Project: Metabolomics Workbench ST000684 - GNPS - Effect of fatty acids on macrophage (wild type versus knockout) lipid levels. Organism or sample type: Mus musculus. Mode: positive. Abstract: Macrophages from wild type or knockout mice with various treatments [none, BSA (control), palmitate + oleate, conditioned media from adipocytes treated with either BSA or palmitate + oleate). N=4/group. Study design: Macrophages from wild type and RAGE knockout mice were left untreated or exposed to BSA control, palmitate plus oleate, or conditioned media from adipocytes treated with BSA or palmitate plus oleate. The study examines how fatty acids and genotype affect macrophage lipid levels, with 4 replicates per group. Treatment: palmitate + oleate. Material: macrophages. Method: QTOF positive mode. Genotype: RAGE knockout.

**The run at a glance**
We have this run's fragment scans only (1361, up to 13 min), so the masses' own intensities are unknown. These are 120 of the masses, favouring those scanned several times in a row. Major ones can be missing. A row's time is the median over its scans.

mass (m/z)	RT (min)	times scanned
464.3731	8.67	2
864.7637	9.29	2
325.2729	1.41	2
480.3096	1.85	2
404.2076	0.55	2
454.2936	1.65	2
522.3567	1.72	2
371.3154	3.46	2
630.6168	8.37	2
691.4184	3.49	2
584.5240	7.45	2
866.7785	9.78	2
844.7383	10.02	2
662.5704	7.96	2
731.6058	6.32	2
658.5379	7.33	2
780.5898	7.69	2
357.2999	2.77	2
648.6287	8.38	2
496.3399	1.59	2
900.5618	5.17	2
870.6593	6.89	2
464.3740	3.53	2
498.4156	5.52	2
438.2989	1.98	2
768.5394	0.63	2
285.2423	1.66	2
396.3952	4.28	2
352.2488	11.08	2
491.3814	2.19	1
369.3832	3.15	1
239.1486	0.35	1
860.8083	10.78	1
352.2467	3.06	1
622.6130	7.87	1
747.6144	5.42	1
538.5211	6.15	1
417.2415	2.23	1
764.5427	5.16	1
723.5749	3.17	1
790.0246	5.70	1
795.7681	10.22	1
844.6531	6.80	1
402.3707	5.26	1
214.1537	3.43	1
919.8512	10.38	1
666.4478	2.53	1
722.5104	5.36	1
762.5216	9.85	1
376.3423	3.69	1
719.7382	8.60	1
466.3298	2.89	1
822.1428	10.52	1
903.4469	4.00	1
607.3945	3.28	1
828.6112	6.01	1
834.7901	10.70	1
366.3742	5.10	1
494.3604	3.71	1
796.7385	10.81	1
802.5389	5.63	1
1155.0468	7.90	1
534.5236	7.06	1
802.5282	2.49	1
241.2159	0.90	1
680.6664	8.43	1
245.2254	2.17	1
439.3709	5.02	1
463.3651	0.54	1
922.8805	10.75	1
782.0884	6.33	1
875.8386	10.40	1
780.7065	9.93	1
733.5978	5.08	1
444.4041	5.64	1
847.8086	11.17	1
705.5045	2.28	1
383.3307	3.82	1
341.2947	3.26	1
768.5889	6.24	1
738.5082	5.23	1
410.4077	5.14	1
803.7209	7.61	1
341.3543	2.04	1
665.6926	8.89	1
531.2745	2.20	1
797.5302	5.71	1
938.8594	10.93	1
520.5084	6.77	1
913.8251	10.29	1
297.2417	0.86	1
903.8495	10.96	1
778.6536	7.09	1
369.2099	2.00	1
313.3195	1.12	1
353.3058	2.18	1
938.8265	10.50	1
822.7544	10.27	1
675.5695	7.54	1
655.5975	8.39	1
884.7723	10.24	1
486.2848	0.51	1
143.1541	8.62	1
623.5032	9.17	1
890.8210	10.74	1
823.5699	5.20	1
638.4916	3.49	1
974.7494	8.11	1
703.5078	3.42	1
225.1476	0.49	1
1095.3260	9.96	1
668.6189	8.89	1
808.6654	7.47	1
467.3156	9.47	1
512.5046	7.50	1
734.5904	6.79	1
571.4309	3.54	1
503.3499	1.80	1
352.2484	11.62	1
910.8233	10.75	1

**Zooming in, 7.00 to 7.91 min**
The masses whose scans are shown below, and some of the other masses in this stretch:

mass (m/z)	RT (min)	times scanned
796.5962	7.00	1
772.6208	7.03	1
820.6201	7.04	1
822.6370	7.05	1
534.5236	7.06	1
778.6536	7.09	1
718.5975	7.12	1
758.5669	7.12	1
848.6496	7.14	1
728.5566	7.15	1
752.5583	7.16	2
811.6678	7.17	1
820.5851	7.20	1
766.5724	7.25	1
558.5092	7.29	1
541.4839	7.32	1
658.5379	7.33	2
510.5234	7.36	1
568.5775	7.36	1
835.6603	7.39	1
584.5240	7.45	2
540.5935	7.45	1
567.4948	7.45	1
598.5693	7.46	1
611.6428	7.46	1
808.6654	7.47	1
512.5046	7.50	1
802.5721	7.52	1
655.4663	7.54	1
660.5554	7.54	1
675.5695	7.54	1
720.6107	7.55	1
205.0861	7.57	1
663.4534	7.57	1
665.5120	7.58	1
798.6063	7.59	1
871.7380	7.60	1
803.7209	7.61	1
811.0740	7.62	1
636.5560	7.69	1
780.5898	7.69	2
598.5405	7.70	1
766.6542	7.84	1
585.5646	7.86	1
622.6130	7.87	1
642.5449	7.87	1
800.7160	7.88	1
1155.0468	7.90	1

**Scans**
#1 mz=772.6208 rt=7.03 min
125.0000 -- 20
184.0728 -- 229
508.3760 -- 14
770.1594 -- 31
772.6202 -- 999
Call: Level 3: PC O-36:2 | C44H86NO7P | [M+H]+.
Fragment ions: 772.6202 C44H87NO7P+ (precursor); 508.3760 C26H55NO6P+; 184.0728 C5H15NO4P+; 125.0000 C2H6O4P+

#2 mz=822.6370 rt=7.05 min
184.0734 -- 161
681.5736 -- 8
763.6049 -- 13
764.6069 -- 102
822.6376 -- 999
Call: Likely formula C48H88NO7P ([M+H]+, ion C48H89NO7P+). Confidence 0.82.
Fragment ions: 822.6376 C48H89NO7P+ (precursor); 764.6069 C46H85O6P+•; 763.6049 C46H84O6P+ (loss of C2H5NO); 184.0734 C5H15NO4P+

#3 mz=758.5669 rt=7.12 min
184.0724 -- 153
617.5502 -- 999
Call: The ion is C42H81NO8P+. Confidence 0.99. Class: Glycerophospholipids.
Fragment ions: 617.5502 C40H73O4+ (loss of C2H8NO4P); 184.0724 C5H15NO4P+

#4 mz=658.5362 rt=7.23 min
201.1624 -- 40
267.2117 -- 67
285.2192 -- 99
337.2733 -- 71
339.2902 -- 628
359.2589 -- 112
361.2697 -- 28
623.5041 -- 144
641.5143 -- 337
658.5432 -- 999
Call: Tentative composition C41H72NO5+.
Fragment ions: 658.5432 C41H72NO5+ (precursor); 641.5143 C41H69O5+ (loss of NH3); 623.5041 C41H67O4+ (loss of H2O + NH3); 359.2589 C23H35O3+; 339.2902 C21H39O3+; 337.2733 C21H37O3+; 267.2117 C20H27+; 201.1624 C15H21+

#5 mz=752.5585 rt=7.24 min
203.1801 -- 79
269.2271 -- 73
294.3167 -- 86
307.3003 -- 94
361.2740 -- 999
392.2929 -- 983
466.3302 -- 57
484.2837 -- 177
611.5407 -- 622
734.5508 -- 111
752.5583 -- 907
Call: [M+H]+ of PE O-38:5, C43H78NO7P. Confidence 0.99.
Fragment ions: 752.5583 C43H79NO7P+ (precursor); 734.5508 C43H77NO6P+ (loss of H2O); 611.5407 C41H71O3+ (loss of C2H8NO4P); 484.2837 C25H43NO6P+; 466.3302 C23H49NO6P+; 361.2740 C23H37O3+; 307.3003 C21H39O+; 294.3167 C20H40N+; 269.2271 C20H29+; 203.1801 C15H23+

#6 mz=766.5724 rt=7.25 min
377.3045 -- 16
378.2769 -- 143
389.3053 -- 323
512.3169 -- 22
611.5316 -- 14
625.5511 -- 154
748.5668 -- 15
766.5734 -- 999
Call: The ion is C44H81NO7P+. Confidence 0.99. Class: Glycerophospholipids.
Fragment ions: 766.5734 C44H81NO7P+ (precursor); 748.5668 C44H79NO6P+ (loss of H2O); 512.3169 C27H47NO6P+; 389.3053 C25H41O3+; 377.3045 C24H41O3+

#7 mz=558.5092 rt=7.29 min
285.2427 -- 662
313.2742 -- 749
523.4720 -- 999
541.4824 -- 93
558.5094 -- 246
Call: [M+NH4]+ of DG 14:0_16:0, C33H64O5 (rule-based lipid annotation).
Fragment ions: 558.5094 C33H68NO5+ (precursor); 541.4824 C33H65O5+ (loss of NH3); 523.4720 C33H63O4+ (loss of H2O + NH3); 313.2742 C19H37O3+; 285.2427 C17H33O3+

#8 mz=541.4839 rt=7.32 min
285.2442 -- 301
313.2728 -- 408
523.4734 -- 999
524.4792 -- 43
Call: Elutes with scan 7, and together they fit one molecule, C33H64O5, as [M+NH4]+ there and [M+H]+ here. That would make the ion C33H65O5+.
Fragment ions: 523.4734 C33H63O4+ (loss of H2O); 313.2728 C19H37O3+; 285.2442 C17H33O3+

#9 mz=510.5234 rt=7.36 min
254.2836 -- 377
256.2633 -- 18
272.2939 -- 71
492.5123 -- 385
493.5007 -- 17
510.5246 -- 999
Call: Likely formula C33H67NO2 ([M+H]+, ion C33H68NO2+). Confidence 0.97.
Chance of each structure for C33H67NO2 [M+H]+: 0.18 N-[(2R)-2-hydroxyheptadecyl]hexadecanamide, CCCCCCCCCCCCCCCC(=O)NCC(O)CCCCCCCCCCCCCCC; 0.10 CCCCCCCCCCCCCCCC(=O)NC(C)C(O)CCCCCCCCCCCCCC (in silico); 0.72 other
Fragment ions: 510.5246 C33H68NO2+ (precursor); 493.5007 C33H65O2+ (loss of NH3); 492.5123 C33H66NO+ (loss of H2O); 272.2939 C17H38NO+; 256.2633 C16H34NO+; 254.2836 C17H36N+

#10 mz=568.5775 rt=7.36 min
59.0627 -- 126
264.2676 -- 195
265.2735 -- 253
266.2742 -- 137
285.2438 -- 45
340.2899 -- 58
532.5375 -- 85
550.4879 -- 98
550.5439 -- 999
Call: Candidate ion formulas, none certain: C40H74N+, score 0.09. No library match.

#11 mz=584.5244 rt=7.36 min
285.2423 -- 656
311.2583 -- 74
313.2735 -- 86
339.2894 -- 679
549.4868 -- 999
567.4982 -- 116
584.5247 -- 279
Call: The fragments point to diacylglycerol: DG 14:0_18:1, C35H66O5, [M+NH4]+. Chain lengths come from the fragments; sn-positions and double-bond positions are open.
Fragment ions: 584.5247 C35H70NO5+ (precursor); 567.4982 C35H67O5+ (loss of NH3); 549.4868 C35H65O4+ (loss of H2O + NH3); 339.2894 C21H39O3+; 313.2735 C19H37O3+; 311.2583 C19H35O3+; 285.2423 C17H33O3+

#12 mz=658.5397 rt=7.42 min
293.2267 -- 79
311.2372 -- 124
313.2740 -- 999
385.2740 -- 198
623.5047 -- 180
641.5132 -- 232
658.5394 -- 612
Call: The fragments point to diacylglycerol: DG 16:0_22:6, C41H68O5, [M+NH4]+.
Fragment ions: 658.5394 C41H72NO5+ (precursor); 641.5132 C41H69O5+ (loss of NH3); 623.5047 C41H67O4+ (loss of H2O + NH3); 385.2740 C25H37O3+; 313.2740 C19H37O3+; 311.2372 C22H31O+; 293.2267 C22H29+

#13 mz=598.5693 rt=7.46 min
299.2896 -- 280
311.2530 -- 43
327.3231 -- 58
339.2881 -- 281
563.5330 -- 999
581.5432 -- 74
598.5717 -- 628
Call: Precursor loses H2O + NH3 to 563.5330. Candidate ion formulas, none certain: C39H72N3O+, score 0.16. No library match.

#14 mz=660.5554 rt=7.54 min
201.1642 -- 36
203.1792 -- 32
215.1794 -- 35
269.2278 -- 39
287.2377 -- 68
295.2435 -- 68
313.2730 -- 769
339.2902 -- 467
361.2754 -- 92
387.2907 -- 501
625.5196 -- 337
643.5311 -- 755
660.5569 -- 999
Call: Lipid: DG 38:5 (C41H70O5, [M+NH4]+). Sum composition; the individual chains are not resolved.
Fragment ions: 660.5569 C41H74NO5+ (precursor); 643.5311 C41H71O5+ (loss of NH3); 625.5196 C41H69O4+ (loss of H2O + NH3); 387.2907 C25H39O3+; 361.2754 C23H37O3+; 339.2902 C21H39O3+; 313.2730 C19H37O3+; 295.2435 C22H31+; 287.2377 C20H31O+; 269.2278 C20H29+; 215.1794 C16H23+; 203.1792 C15H23+; 201.1642 C15H21+

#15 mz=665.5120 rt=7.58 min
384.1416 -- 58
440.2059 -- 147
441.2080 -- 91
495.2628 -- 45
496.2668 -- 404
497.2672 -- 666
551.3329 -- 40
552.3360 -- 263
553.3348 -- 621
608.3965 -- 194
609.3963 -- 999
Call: Comes out with scan 14, and the two masses fit one molecule, C41H70O5, as [M+NH4]+ there and [M+Na]+ here. The ion is then C41H70NaO5+.

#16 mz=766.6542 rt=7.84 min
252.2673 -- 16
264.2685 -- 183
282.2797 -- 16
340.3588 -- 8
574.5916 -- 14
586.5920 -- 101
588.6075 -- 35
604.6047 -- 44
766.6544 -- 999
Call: The ion is C46H88NO7+. Confidence 0.96.
Fragment ions: 766.6544 C46H88NO7+ (precursor); 604.6047 C40H78NO2+ (loss of C6H10O5); 588.6075 C40H78NO+ (loss of C6H10O6); 586.5920 C40H76NO+ (loss of C6H12O6); 574.5916 C39H76NO+ (loss of C7H12O6); 340.3588 C22H46NO+; 282.2797 C18H36NO+; 264.2685 C18H34N+; 252.2673 C17H34N+

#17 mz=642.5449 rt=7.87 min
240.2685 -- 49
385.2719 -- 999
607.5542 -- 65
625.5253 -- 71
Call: Likely formula C41H68O4 ([M+NH4]+, ion C41H72NO4+). Confidence 0.98. Class: Glycerolipids.
Fragment ions: 385.2719 C25H37O3+; 240.2685 C16H34N+

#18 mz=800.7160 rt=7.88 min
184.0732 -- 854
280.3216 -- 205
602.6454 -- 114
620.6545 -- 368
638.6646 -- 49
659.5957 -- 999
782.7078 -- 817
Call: Precursor loses H2O to 782.7078, C6H12O6 to 620.6545. Formula: undetermined. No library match.

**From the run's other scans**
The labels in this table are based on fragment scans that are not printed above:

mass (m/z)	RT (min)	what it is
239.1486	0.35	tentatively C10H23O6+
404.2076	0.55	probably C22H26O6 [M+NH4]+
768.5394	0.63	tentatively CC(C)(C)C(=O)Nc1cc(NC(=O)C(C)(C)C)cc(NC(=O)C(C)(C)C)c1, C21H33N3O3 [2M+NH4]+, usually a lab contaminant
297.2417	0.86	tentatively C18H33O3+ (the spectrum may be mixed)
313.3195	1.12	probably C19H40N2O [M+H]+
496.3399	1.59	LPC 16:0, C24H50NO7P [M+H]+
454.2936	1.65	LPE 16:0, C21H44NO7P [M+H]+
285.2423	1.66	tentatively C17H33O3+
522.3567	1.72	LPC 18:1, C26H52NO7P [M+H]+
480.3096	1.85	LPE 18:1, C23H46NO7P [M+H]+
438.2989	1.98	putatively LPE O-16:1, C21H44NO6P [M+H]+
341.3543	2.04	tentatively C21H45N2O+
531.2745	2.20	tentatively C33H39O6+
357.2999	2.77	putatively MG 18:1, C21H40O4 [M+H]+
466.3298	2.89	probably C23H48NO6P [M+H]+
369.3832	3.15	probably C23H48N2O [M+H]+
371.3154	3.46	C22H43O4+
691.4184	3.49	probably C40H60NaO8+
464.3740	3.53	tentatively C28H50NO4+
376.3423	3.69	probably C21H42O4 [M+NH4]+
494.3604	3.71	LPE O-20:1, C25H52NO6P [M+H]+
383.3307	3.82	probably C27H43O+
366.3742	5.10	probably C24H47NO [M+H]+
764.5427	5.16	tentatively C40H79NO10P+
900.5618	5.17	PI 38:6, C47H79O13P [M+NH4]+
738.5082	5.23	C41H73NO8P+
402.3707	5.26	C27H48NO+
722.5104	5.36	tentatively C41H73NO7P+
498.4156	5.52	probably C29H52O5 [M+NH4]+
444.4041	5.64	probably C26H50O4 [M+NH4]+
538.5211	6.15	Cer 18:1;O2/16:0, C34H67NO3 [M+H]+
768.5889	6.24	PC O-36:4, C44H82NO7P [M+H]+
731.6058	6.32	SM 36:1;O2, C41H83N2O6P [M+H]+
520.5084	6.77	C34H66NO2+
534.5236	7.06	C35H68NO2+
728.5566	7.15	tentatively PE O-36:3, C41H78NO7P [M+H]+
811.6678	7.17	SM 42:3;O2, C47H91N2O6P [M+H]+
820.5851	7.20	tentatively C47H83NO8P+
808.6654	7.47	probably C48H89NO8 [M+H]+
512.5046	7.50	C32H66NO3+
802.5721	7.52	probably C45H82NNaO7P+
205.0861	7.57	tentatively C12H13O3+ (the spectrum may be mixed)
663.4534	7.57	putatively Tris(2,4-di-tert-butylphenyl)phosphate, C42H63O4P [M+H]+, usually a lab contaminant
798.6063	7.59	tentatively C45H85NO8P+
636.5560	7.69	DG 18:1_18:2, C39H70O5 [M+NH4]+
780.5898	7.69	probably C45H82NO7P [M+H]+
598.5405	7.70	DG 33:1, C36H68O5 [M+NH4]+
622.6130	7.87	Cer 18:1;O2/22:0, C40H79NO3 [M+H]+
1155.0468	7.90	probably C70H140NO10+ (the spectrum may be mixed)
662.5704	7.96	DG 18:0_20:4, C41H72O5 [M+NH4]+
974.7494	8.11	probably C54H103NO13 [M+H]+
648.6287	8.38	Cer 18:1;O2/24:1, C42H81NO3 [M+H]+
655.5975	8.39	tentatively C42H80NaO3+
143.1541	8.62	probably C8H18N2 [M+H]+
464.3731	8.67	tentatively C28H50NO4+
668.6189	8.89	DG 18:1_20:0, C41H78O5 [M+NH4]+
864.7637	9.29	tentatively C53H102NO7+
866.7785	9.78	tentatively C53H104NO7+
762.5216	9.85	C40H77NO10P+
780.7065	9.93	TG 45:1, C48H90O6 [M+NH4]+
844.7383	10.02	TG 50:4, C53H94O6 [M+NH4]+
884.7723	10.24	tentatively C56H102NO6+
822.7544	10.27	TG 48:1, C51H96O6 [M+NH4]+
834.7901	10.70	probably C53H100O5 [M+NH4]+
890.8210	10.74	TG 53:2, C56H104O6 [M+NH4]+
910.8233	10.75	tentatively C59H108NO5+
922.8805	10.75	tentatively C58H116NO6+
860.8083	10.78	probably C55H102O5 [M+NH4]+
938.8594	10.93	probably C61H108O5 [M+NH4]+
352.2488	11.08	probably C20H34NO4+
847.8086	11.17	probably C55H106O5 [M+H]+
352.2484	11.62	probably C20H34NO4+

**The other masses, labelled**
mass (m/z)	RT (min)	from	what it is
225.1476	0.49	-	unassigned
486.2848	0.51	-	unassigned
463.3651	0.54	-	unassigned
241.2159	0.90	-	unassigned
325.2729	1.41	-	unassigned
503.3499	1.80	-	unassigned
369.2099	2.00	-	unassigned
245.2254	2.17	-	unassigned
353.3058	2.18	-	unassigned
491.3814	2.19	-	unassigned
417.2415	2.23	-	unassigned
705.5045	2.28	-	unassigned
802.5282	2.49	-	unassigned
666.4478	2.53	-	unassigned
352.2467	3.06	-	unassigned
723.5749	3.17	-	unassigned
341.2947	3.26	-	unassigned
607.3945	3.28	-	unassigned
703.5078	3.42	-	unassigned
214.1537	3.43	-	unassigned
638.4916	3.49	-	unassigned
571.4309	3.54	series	probably an ethoxylated polymer, one of a series with steps of C2H4O
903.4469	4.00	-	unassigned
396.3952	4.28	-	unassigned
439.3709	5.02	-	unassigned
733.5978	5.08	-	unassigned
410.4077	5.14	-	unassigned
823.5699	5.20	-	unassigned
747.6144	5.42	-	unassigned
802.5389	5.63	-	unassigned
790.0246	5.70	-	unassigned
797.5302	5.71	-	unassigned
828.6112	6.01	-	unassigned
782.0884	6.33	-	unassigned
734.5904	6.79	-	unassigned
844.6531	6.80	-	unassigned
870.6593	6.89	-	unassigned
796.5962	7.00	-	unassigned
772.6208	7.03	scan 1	PC O-36:2, C44H86NO7P [M+H]+
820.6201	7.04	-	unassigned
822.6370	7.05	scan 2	probably C48H88NO7P [M+H]+
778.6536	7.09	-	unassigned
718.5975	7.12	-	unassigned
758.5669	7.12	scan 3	C42H81NO8P+
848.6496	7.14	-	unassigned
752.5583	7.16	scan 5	PE O-38:5, C43H78NO7P [M+H]+
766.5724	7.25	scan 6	C44H81NO7P+
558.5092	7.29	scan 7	DG 14:0_16:0, C33H64O5 [M+NH4]+
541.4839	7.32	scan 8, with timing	probably [M+H]+ of the molecule that gives 558.5092 (DG 14:0_16:0)
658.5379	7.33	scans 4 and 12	DG 16:0_22:6, C41H68O5 [M+NH4]+
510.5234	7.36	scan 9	probably C33H67NO2 [M+H]+
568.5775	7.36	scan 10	unassigned
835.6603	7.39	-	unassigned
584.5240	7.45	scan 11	DG 14:0_18:1, C35H66O5 [M+NH4]+
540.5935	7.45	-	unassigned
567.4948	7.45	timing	probably [M+H]+ of the molecule that gives 584.5240 (DG 14:0_18:1)
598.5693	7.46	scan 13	unassigned
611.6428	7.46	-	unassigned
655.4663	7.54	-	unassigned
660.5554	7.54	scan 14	DG 38:5, C41H70O5 [M+NH4]+
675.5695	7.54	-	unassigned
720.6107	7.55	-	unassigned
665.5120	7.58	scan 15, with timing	probably [M+Na]+ of the molecule that gives 660.5554 (DG 38:5)
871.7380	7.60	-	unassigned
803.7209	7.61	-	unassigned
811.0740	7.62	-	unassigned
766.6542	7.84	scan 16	C46H88NO7+
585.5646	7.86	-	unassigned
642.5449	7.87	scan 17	probably C41H68O4 [M+NH4]+
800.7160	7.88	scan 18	unassigned
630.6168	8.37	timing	probably [M+H-H2O]+ of the molecule that gives 648.6287 (Cer 18:1;O2/24:1)
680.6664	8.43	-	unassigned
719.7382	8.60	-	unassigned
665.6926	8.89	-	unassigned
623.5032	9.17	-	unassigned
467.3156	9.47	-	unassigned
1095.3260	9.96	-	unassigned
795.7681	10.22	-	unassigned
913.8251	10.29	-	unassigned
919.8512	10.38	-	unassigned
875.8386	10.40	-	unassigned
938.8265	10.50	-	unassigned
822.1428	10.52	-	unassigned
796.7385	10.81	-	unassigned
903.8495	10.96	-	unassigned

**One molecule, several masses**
- At 7.29 min, 2 masses probably come from one molecule, DG 14:0_16:0 (C33H64O5): 558.5092 [M+NH4]+ and 541.4839 [M+H]+.
- At 7.45 min, 2 masses probably come from one molecule, DG 14:0_18:1 (C35H66O5): 584.5240 [M+NH4]+ and 567.4948 [M+H]+.
- At 7.54 min, 2 masses probably come from one molecule, DG 38:5 (C41H70O5): 660.5554 [M+NH4]+ and 665.5120 [M+Na]+.
- At 8.38 min, 2 masses probably come from one molecule, Cer 18:1;O2/24:1 (C42H81NO3): 648.6287 [M+H]+ and 630.6168 [M+H-H2O]+.